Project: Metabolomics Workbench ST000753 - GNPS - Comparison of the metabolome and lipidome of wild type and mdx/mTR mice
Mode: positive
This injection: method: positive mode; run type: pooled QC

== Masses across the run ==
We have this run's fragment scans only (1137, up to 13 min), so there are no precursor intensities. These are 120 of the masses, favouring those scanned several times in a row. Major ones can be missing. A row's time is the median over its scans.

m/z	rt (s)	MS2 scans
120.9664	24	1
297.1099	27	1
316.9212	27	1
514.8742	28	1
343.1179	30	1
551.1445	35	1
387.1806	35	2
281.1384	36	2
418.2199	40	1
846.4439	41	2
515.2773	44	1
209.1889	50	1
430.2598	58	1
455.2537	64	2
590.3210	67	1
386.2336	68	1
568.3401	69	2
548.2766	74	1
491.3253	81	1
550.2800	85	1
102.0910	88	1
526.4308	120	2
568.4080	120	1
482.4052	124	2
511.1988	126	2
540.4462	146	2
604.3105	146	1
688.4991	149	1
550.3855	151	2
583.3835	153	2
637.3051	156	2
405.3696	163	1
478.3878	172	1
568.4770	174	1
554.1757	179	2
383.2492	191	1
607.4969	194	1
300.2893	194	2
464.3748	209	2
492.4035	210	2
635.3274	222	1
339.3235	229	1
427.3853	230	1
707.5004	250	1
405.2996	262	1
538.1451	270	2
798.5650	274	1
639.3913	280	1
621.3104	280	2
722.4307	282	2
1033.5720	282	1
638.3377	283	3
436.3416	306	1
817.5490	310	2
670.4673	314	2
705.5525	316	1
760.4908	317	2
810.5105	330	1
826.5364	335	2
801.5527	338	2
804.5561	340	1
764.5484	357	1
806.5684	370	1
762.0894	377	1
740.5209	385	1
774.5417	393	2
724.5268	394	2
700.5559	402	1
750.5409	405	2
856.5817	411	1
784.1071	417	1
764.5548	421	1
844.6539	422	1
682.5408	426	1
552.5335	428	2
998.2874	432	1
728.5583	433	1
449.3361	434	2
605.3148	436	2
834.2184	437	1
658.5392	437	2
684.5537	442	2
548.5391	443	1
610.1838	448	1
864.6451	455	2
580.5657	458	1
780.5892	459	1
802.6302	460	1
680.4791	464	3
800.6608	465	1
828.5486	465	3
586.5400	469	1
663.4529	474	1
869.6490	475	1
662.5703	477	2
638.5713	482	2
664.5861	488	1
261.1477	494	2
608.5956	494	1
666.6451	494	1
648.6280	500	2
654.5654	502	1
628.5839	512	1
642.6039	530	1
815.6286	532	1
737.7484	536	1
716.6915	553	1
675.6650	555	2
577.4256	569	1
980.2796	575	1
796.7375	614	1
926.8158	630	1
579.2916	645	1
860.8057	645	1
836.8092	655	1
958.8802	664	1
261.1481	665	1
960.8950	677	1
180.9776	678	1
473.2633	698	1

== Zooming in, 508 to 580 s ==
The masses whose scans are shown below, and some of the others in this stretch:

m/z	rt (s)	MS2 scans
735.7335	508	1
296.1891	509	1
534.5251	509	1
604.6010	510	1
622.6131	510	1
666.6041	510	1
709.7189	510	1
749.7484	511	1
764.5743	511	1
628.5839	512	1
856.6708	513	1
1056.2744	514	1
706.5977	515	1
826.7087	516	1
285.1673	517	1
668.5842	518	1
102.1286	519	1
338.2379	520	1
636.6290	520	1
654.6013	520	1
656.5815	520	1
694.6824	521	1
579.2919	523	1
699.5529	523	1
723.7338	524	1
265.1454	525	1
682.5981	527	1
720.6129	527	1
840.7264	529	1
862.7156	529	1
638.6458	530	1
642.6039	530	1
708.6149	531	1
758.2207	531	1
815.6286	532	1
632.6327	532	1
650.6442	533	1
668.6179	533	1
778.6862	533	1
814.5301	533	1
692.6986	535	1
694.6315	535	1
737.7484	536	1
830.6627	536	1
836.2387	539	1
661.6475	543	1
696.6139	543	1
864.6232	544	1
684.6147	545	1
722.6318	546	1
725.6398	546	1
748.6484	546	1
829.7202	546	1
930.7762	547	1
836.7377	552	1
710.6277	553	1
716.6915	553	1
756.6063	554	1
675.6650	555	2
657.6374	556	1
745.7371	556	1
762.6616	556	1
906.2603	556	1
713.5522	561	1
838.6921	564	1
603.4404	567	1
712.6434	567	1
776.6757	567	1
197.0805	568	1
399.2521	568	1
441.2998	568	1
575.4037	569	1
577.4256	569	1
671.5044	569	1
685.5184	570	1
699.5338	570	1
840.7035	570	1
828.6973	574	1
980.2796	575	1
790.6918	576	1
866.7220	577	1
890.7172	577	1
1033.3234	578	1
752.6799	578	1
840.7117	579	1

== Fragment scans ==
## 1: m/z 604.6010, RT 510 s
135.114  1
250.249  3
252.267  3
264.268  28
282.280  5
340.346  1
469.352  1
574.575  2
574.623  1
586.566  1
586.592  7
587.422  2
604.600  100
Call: Composition C40H78NO2+; not identified further. Class: Sphingolipids.
Annotated peaks:
- 252.267 C17H34N+
- 264.268 C18H34N+
- 282.280 C18H36NO+
- 586.592 C40H76NO+ (loss of H2O)
- 604.600 C40H78NO2+ (precursor)

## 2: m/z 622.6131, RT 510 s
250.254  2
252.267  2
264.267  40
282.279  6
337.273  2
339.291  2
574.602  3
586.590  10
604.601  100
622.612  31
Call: Lipid: Cer 18:1;O2/22:0 (C40H79NO3, [M+H]+).
Annotated peaks:
- 264.267 C18H34N+
- 282.279 C18H36NO+
- 586.590 C40H76NO+ (loss of 2 H2O)
- 604.601 C40H78NO2+ (loss of H2O)
- 622.612 C40H80NO3+ (precursor)

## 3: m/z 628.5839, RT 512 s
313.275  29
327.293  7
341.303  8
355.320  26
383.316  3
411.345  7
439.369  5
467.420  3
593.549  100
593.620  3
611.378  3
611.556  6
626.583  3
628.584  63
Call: Composition C38H78NO5+; not identified further. Class: Glycerolipids.
Annotated peaks:
- 341.303 C21H41O3+
- 355.320 C22H43O3+
- 593.549 C38H73O4+ (loss of H2O + NH3)
- 628.584 C38H78NO5+ (precursor)

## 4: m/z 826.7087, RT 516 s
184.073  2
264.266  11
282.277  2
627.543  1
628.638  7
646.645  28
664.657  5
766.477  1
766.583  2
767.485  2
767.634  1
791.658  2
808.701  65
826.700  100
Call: Precursor loses H2O to 808.701, C6H12O6 to 646.645. No confident formula. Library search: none.

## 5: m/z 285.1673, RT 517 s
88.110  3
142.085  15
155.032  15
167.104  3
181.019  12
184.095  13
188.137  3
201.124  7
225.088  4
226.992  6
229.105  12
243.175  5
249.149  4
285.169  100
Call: Precursor loses C4H8 to 229.105. No confident formula. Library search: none.

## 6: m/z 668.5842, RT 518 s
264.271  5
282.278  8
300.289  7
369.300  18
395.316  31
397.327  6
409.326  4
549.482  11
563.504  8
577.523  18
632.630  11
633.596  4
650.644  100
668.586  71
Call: Composition C40H78NO6+; not identified further.

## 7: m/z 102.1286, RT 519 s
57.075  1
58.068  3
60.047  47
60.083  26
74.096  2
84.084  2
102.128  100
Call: Best ion formula, uncertain: C6H16N+.

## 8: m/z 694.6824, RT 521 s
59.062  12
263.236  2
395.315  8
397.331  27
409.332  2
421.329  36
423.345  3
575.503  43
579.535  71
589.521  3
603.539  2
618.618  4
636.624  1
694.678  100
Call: Likely inorganic or metal-containing ion. A better scan would help confirm this.

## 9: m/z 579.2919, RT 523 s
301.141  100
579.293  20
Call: Composition C32H44NaO8+; not identified further. A better scan would help confirm this.
Annotated peaks:
- 301.141 C16H22NaO4+
- 579.293 C32H44NaO8+ (precursor)

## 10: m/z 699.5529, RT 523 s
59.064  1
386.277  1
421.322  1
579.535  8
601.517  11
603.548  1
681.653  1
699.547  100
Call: Ranked ion formulas (unconfirmed): C39H75N2O8+, score 0.13. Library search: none.

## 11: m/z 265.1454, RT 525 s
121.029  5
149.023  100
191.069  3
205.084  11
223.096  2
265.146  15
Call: Tentatively CCCCOC(=O)c1ccccc1C(=O)OCCC or a related isomer (C15H20O4, [M+H]+). Class: Benzene and substituted derivatives.
Candidates for C15H20O4 [M+H]+, with the chance of each:
- CCCCOC(=O)c1ccccc1C(=O)OCCC, p=0.35
- none of these, p=0.65
Annotated peaks:
- 121.029 C7H5O2+
- 149.023 C8H5O3+
- 265.146 C15H21O4+ (precursor)

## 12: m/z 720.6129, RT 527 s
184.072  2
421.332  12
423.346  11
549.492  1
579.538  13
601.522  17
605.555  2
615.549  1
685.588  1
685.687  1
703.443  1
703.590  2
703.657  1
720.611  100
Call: Composition C44H82NO6+; not identified further. Class: Glycerolipids.
Annotated peaks:
- 421.332 C26H45O4+
- 423.346 C26H47O4+
- 579.538 C37H71O4+
- 605.555 C42H71NO+•
- 703.590 C44H79O6+ (loss of NH3)
- 720.611 C44H82NO6+ (precursor)

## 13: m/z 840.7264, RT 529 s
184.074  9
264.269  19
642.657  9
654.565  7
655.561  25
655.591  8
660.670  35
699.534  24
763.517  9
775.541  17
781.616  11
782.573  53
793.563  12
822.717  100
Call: Probably HexCer 44:1;O2, C50H97NO8, as [M+H]+.

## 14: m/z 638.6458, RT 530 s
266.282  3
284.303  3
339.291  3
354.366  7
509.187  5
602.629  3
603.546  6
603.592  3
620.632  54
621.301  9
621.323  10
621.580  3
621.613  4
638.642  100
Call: Probably Cer 41:0;O2, C41H83NO3, as [M+H]+.
Annotated peaks:
- 339.291 C21H39O3+
- 620.632 C41H82NO2+ (loss of H2O)
- 638.642 C41H84NO3+ (precursor)

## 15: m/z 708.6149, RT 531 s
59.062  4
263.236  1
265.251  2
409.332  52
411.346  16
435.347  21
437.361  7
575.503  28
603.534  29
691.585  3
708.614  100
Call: [M+NH4]+ of TG 40:2, C43H78O6 (rule-based lipid annotation).
Annotated peaks:
- 409.332 C25H45O4+
- 411.346 C25H47O4+
- 435.347 C27H47O4+
- 437.361 C27H49O4+
- 575.503 C37H67O4+
- 603.534 C39H71O4+
- 691.585 C43H79O6+ (loss of NH3)
- 708.614 C43H82NO6+ (precursor)

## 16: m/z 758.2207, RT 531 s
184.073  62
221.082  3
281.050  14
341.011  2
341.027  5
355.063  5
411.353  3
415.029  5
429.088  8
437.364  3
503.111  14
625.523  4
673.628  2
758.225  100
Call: Likely siloxane background ion.

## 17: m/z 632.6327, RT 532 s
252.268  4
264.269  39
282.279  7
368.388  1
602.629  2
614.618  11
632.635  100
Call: Composition C42H82NO2+; not identified further. Class: Sphingolipids.
Annotated peaks:
- 252.268 C17H34N+
- 264.269 C18H34N+
- 282.279 C18H36NO+
- 632.635 C42H82NO2+ (precursor)

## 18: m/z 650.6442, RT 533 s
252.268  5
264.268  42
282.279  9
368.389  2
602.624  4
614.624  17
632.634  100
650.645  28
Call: Level 3: Cer 18:1;O2/24:0 | C42H83NO3 | [M+H]+. Double-bond positions are not determined.
Annotated peaks:
- 252.268 C17H34N+
- 264.268 C18H34N+
- 282.279 C18H36NO+
- 602.624 C41H80NO+ (loss of CH4O2)
- 614.624 C42H80NO+ (loss of 2 H2O)
- 632.634 C42H82NO2+ (loss of H2O)
- 650.645 C42H84NO3+ (precursor)

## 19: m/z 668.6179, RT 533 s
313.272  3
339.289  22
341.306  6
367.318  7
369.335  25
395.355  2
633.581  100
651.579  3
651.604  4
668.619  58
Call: diacylglycerol; DG 18:1_20:0; C41H78O5; [M+NH4]+.
Annotated peaks:
- 339.289 C21H39O3+
- 341.306 C21H41O3+
- 367.318 C23H43O3+
- 369.335 C23H45O3+
- 633.581 C41H77O4+ (loss of H2O + NH3)
- 668.619 C41H82NO5+ (precursor)

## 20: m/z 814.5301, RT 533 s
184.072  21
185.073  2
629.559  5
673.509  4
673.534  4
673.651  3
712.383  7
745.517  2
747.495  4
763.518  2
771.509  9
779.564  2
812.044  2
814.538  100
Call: Best ion formula, uncertain: C45H78NNaO8P+. A better scan would help confirm this.

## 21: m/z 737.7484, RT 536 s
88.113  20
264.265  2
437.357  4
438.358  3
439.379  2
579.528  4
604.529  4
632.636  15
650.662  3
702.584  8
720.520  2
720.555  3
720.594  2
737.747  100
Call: Low-mass fragments fit 88.113 C5H14N+. No confident formula. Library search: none.

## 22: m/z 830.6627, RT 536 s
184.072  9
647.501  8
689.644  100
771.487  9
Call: Composition C47H93NO8P+; not identified further. Class: Glycerophospholipids.
Annotated peaks:
- 184.072 C5H15NO4P+
- 647.501 C36H72O7P+
- 689.644 C45H85O4+

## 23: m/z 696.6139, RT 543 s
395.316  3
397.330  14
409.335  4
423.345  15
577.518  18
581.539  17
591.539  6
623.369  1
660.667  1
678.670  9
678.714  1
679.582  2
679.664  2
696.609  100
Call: Best ion formula, uncertain: C42H82NO6+. Class: Glycerolipids.
Annotated peaks:
- 395.316 C24H43O4+
- 397.330 C24H45O4+
- 423.345 C26H47O4+
- 577.518 C37H69O4+
- 591.539 C41H69NO+•
- 696.609 C42H82NO6+ (precursor)

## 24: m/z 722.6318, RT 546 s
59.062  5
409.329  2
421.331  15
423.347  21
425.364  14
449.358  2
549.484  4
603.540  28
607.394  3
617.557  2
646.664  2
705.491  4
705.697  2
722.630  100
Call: Composition C44H84NO6+; not identified further. Class: Glycerolipids.
Annotated peaks:
- 409.329 C25H45O4+
- 421.331 C26H45O4+
- 423.347 C26H47O4+
- 425.364 C26H49O4+
- 549.484 C35H65O4+
- 722.630 C44H84NO6+ (precursor)

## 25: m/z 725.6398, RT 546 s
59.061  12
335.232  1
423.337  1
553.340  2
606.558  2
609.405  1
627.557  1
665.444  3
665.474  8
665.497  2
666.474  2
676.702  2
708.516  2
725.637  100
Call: Composition C43H85N2O6+; not identified further. Another ion of the same compound would help confirm this.

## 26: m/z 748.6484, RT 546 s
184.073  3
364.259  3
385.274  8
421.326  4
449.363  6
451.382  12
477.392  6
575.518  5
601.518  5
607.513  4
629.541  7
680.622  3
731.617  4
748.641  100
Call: Best ion formula, uncertain: C46H86NO6+. A better scan would help confirm this.
Annotated peaks:
- 364.259 C22H36O4+•
- 385.274 C25H37O3+
- 449.363 C28H49O4+
- 477.392 C30H53O4+
- 601.518 C39H69O4+
- 607.513 C37H69NO5+•
- 629.541 C40H71NO4+•
- 680.622 C42H82NO5+ (loss of C4H4O)
- 731.617 C46H83O6+ (loss of NH3)
- 748.641 C46H86NO6+ (precursor)

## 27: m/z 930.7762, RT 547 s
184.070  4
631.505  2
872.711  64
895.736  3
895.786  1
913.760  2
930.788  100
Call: Best ion formula, uncertain: C57H104NO8+. Another ion of the same compound would help confirm this.
Annotated peaks:
- 872.711 C54H96O8+•
- 895.736 C57H99O7+ (loss of H2O + NH3)

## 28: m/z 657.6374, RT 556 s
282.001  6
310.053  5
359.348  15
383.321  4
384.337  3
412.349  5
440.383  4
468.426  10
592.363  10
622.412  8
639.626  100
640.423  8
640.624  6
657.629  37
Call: Precursor loses H2O to 639.626. Ranked ion formulas (unconfirmed): C41H85O5+, score 0.43. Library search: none.

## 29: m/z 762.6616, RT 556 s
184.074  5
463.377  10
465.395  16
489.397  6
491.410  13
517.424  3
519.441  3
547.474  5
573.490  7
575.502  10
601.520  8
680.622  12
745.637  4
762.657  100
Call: Precursor ion composition C47H88NO6+; no structure assigned.
Annotated peaks:
- 463.377 C29H51O4+
- 465.395 C29H53O4+
- 491.410 C31H55O4+
- 517.424 C33H57O4+
- 519.441 C33H59O4+
- 547.474 C35H63O4+
- 573.490 C37H65O4+
- 575.502 C37H67O4+
- 601.520 C39H69O4+
- 680.622 C42H82NO5+ (loss of C5H6O)
- 745.637 C47H85O6+ (loss of NH3)
- 762.657 C47H88NO6+ (precursor)

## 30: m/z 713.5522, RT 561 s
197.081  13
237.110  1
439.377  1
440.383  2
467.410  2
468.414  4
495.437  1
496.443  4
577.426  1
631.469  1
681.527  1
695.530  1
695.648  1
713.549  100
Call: Best ion formula, uncertain: C48H73O4+. Class: Prenol lipids.
Annotated peaks:
- 197.081 C10H13O4+
- 439.377 C27H51O4+
- 467.410 C29H55O4+
- 577.426 C38H57O4+
- 631.469 C42H63O4+ (loss of C6H10)
- 681.527 C47H69O3+ (loss of CH4O)
- 713.549 C48H73O4+ (precursor)

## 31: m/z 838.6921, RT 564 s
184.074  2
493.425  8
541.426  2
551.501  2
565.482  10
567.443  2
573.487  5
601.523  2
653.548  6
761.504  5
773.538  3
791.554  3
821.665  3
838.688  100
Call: triacylglycerol; TG 50:7; C53H88O6; [M+NH4]+.
Annotated peaks:
- 493.425 C31H57O4+
- 541.426 C35H57O4+
- 551.501 C35H67O4+
- 565.482 C35H65O5+
- 567.443 C37H59O4+
- 573.487 C37H65O4+
- 653.548 C43H73O4+
- 821.665 C53H89O6+ (loss of NH3)
- 838.688 C53H92NO6+ (precursor)

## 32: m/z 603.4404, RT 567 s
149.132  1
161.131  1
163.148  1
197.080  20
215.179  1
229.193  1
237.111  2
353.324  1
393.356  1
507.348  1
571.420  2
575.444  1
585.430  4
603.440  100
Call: Precursor loses H2O to 585.430. Low-mass fragments fit 149.132 C11H17+. Ranked ion formulas (unconfirmed): C37H63O4S+, score 0.14. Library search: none.

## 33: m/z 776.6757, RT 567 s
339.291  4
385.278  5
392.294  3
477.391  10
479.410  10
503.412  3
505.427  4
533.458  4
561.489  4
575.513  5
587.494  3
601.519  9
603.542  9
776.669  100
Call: Formula only (level 4): ion C48H90NO6+; adduct uncertain.
Annotated peaks:
- 392.294 C27H38NO+
- 477.391 C30H53O4+
- 479.410 C30H55O4+
- 503.412 C32H55O4+
- 505.427 C32H57O4+
- 533.458 C34H61O4+
- 561.489 C36H65O4+
- 587.494 C37H65NO4+•
- 601.519 C39H69O4+
- 776.669 C48H90NO6+ (precursor)

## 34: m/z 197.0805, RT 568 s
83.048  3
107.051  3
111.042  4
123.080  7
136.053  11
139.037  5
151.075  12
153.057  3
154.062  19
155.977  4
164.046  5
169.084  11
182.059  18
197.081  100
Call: Composition C10H13O4+; not identified further. A better scan would help confirm this.

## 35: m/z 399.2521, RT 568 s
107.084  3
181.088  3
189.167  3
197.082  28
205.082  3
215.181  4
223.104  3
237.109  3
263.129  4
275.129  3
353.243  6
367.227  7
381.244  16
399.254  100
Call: Best ion formula, uncertain: C25H35O4+. A better scan would help confirm this.
Candidates for C25H34O4 [M+H]+, with the chance of each:
- COC1=C(OC)C(=O)C(CCCCCCCCCCc2ccccc2)=C(C)C1=O, p=0.20
- COC1=C(OC)C(O)C(CC=C(C)CCC=C(C)Cc2ccccc2)C(C)C1=O, p=0.13
- none of these, p=0.67
Annotated peaks:
- 197.082 C10H13O4+
- 215.181 C16H23+
- 263.129 C15H19O4+
- 275.129 C16H19O4+
- 367.227 C24H31O3+ (loss of CH4O)
- 381.244 C25H33O3+ (loss of H2O)
- 399.254 C25H35O4+ (precursor)

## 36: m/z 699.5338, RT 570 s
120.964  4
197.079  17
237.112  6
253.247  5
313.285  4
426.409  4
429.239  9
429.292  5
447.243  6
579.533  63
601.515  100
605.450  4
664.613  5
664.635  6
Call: Likely inorganic or metal-containing ion.

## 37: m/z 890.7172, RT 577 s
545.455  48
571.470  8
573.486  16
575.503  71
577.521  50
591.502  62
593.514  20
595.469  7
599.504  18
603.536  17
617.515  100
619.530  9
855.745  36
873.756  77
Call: Composition C57H96NO6+; not identified further. Class: Glycerolipids.
Annotated peaks:
- 545.455 C35H61O4+
- 571.470 C37H63O4+
- 573.486 C37H65O4+
- 575.503 C37H67O4+
- 593.514 C37H69O5+
- 595.469 C39H63O4+
- 599.504 C39H67O4+
- 603.536 C39H71O4+
- 617.515 C39H69O5+
- 619.530 C39H71O5+

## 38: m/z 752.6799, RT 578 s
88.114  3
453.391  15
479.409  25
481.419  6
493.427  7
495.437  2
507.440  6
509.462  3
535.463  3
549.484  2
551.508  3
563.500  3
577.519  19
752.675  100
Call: Composition C46H90NO6+; not identified further. Class: Glycerolipids.
Annotated peaks:
- 453.391 C28H53O4+
- 479.409 C30H55O4+
- 493.427 C31H57O4+
- 507.440 C32H59O4+
- 563.500 C36H67O4+
- 577.519 C37H69O4+
- 752.675 C46H90NO6+ (precursor)

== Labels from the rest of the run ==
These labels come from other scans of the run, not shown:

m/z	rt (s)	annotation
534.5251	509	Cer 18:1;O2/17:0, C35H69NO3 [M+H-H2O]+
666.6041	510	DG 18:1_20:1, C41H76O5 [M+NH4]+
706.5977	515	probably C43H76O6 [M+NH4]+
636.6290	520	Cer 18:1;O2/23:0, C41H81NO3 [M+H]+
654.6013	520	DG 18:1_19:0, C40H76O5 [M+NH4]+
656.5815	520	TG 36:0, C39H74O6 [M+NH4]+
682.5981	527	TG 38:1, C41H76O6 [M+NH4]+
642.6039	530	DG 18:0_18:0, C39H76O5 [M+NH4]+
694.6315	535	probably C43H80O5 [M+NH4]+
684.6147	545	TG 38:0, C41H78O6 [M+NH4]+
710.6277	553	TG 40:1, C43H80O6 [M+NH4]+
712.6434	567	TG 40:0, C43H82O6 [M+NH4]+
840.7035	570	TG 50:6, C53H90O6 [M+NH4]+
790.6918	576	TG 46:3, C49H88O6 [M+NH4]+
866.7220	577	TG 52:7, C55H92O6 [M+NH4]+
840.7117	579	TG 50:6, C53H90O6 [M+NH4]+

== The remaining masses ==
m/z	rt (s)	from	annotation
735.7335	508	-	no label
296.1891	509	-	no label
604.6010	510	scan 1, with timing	probably [M+H-H2O]+ of the molecule that gives 622.6131 (Cer 18:1;O2/22:0)
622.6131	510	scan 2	Cer 18:1;O2/22:0, C40H79NO3 [M+H]+
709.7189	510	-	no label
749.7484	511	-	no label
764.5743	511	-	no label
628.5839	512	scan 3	C38H78NO5+
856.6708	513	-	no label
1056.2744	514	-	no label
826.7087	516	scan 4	no label
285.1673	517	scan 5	no label
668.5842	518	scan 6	probably C40H78NO6+
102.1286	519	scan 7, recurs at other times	tentatively C6H16N+ (perhaps background, or a peak's tail)
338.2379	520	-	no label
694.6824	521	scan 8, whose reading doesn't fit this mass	no label
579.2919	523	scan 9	probably C32H44NaO8+
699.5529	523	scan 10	no label
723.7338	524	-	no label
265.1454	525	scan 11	tentatively CCCCOC(=O)c1ccccc1C(=O)OCCC or an isomer, C15H20O4 [M+H]+, usually a lab contaminant
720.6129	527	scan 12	C44H82NO6+
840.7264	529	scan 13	likely HexCer 44:1;O2, C50H97NO8 [M+H]+
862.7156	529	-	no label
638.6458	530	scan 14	likely Cer 41:0;O2, C41H83NO3 [M+H]+
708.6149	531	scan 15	TG 40:2, C43H78O6 [M+NH4]+
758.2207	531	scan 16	probably a siloxane background ion
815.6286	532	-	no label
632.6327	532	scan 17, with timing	probably [M+H-H2O]+ of the molecule that gives 650.6442 (Cer 18:1;O2/24:0)
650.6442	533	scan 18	Cer 18:1;O2/24:0, C42H83NO3 [M+H]+
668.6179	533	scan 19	DG 18:1_20:0, C41H78O5 [M+NH4]+
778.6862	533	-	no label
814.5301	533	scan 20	tentatively C45H78NNaO8P+
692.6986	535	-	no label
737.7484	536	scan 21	no label
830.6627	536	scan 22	C47H93NO8P+
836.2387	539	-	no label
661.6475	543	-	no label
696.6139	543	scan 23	tentatively C42H82NO6+
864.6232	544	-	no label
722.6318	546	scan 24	C44H84NO6+
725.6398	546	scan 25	probably C43H85N2O6+
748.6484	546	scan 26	tentatively C46H86NO6+
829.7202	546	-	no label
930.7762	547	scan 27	tentatively C57H104NO8+
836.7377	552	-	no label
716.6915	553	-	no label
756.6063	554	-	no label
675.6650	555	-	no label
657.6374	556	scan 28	no label
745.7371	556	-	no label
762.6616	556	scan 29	C47H88NO6+
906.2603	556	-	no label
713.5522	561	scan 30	tentatively C48H73O4+
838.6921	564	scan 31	TG 50:7, C53H88O6 [M+NH4]+
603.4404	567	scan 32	no label
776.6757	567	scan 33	C48H90NO6+
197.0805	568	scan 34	probably C10H13O4+
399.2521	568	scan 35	tentatively C25H35O4+
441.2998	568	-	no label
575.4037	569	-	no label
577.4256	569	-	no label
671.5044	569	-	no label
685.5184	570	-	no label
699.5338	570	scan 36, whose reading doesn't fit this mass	no label
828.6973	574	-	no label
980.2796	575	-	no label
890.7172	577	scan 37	C57H96NO6+
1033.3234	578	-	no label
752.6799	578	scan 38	C46H90NO6+

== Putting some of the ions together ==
- At 510 s, 2 masses probably come from one molecule, Cer 18:1;O2/22:0 (C40H79NO3): 622.6131 [M+H]+ and 604.6010 [M+H-H2O]+.
- At 533 s, 2 masses probably come from one molecule, Cer 18:1;O2/24:0 (C42H83NO3): 650.6442 [M+H]+ and 632.6327 [M+H-H2O]+.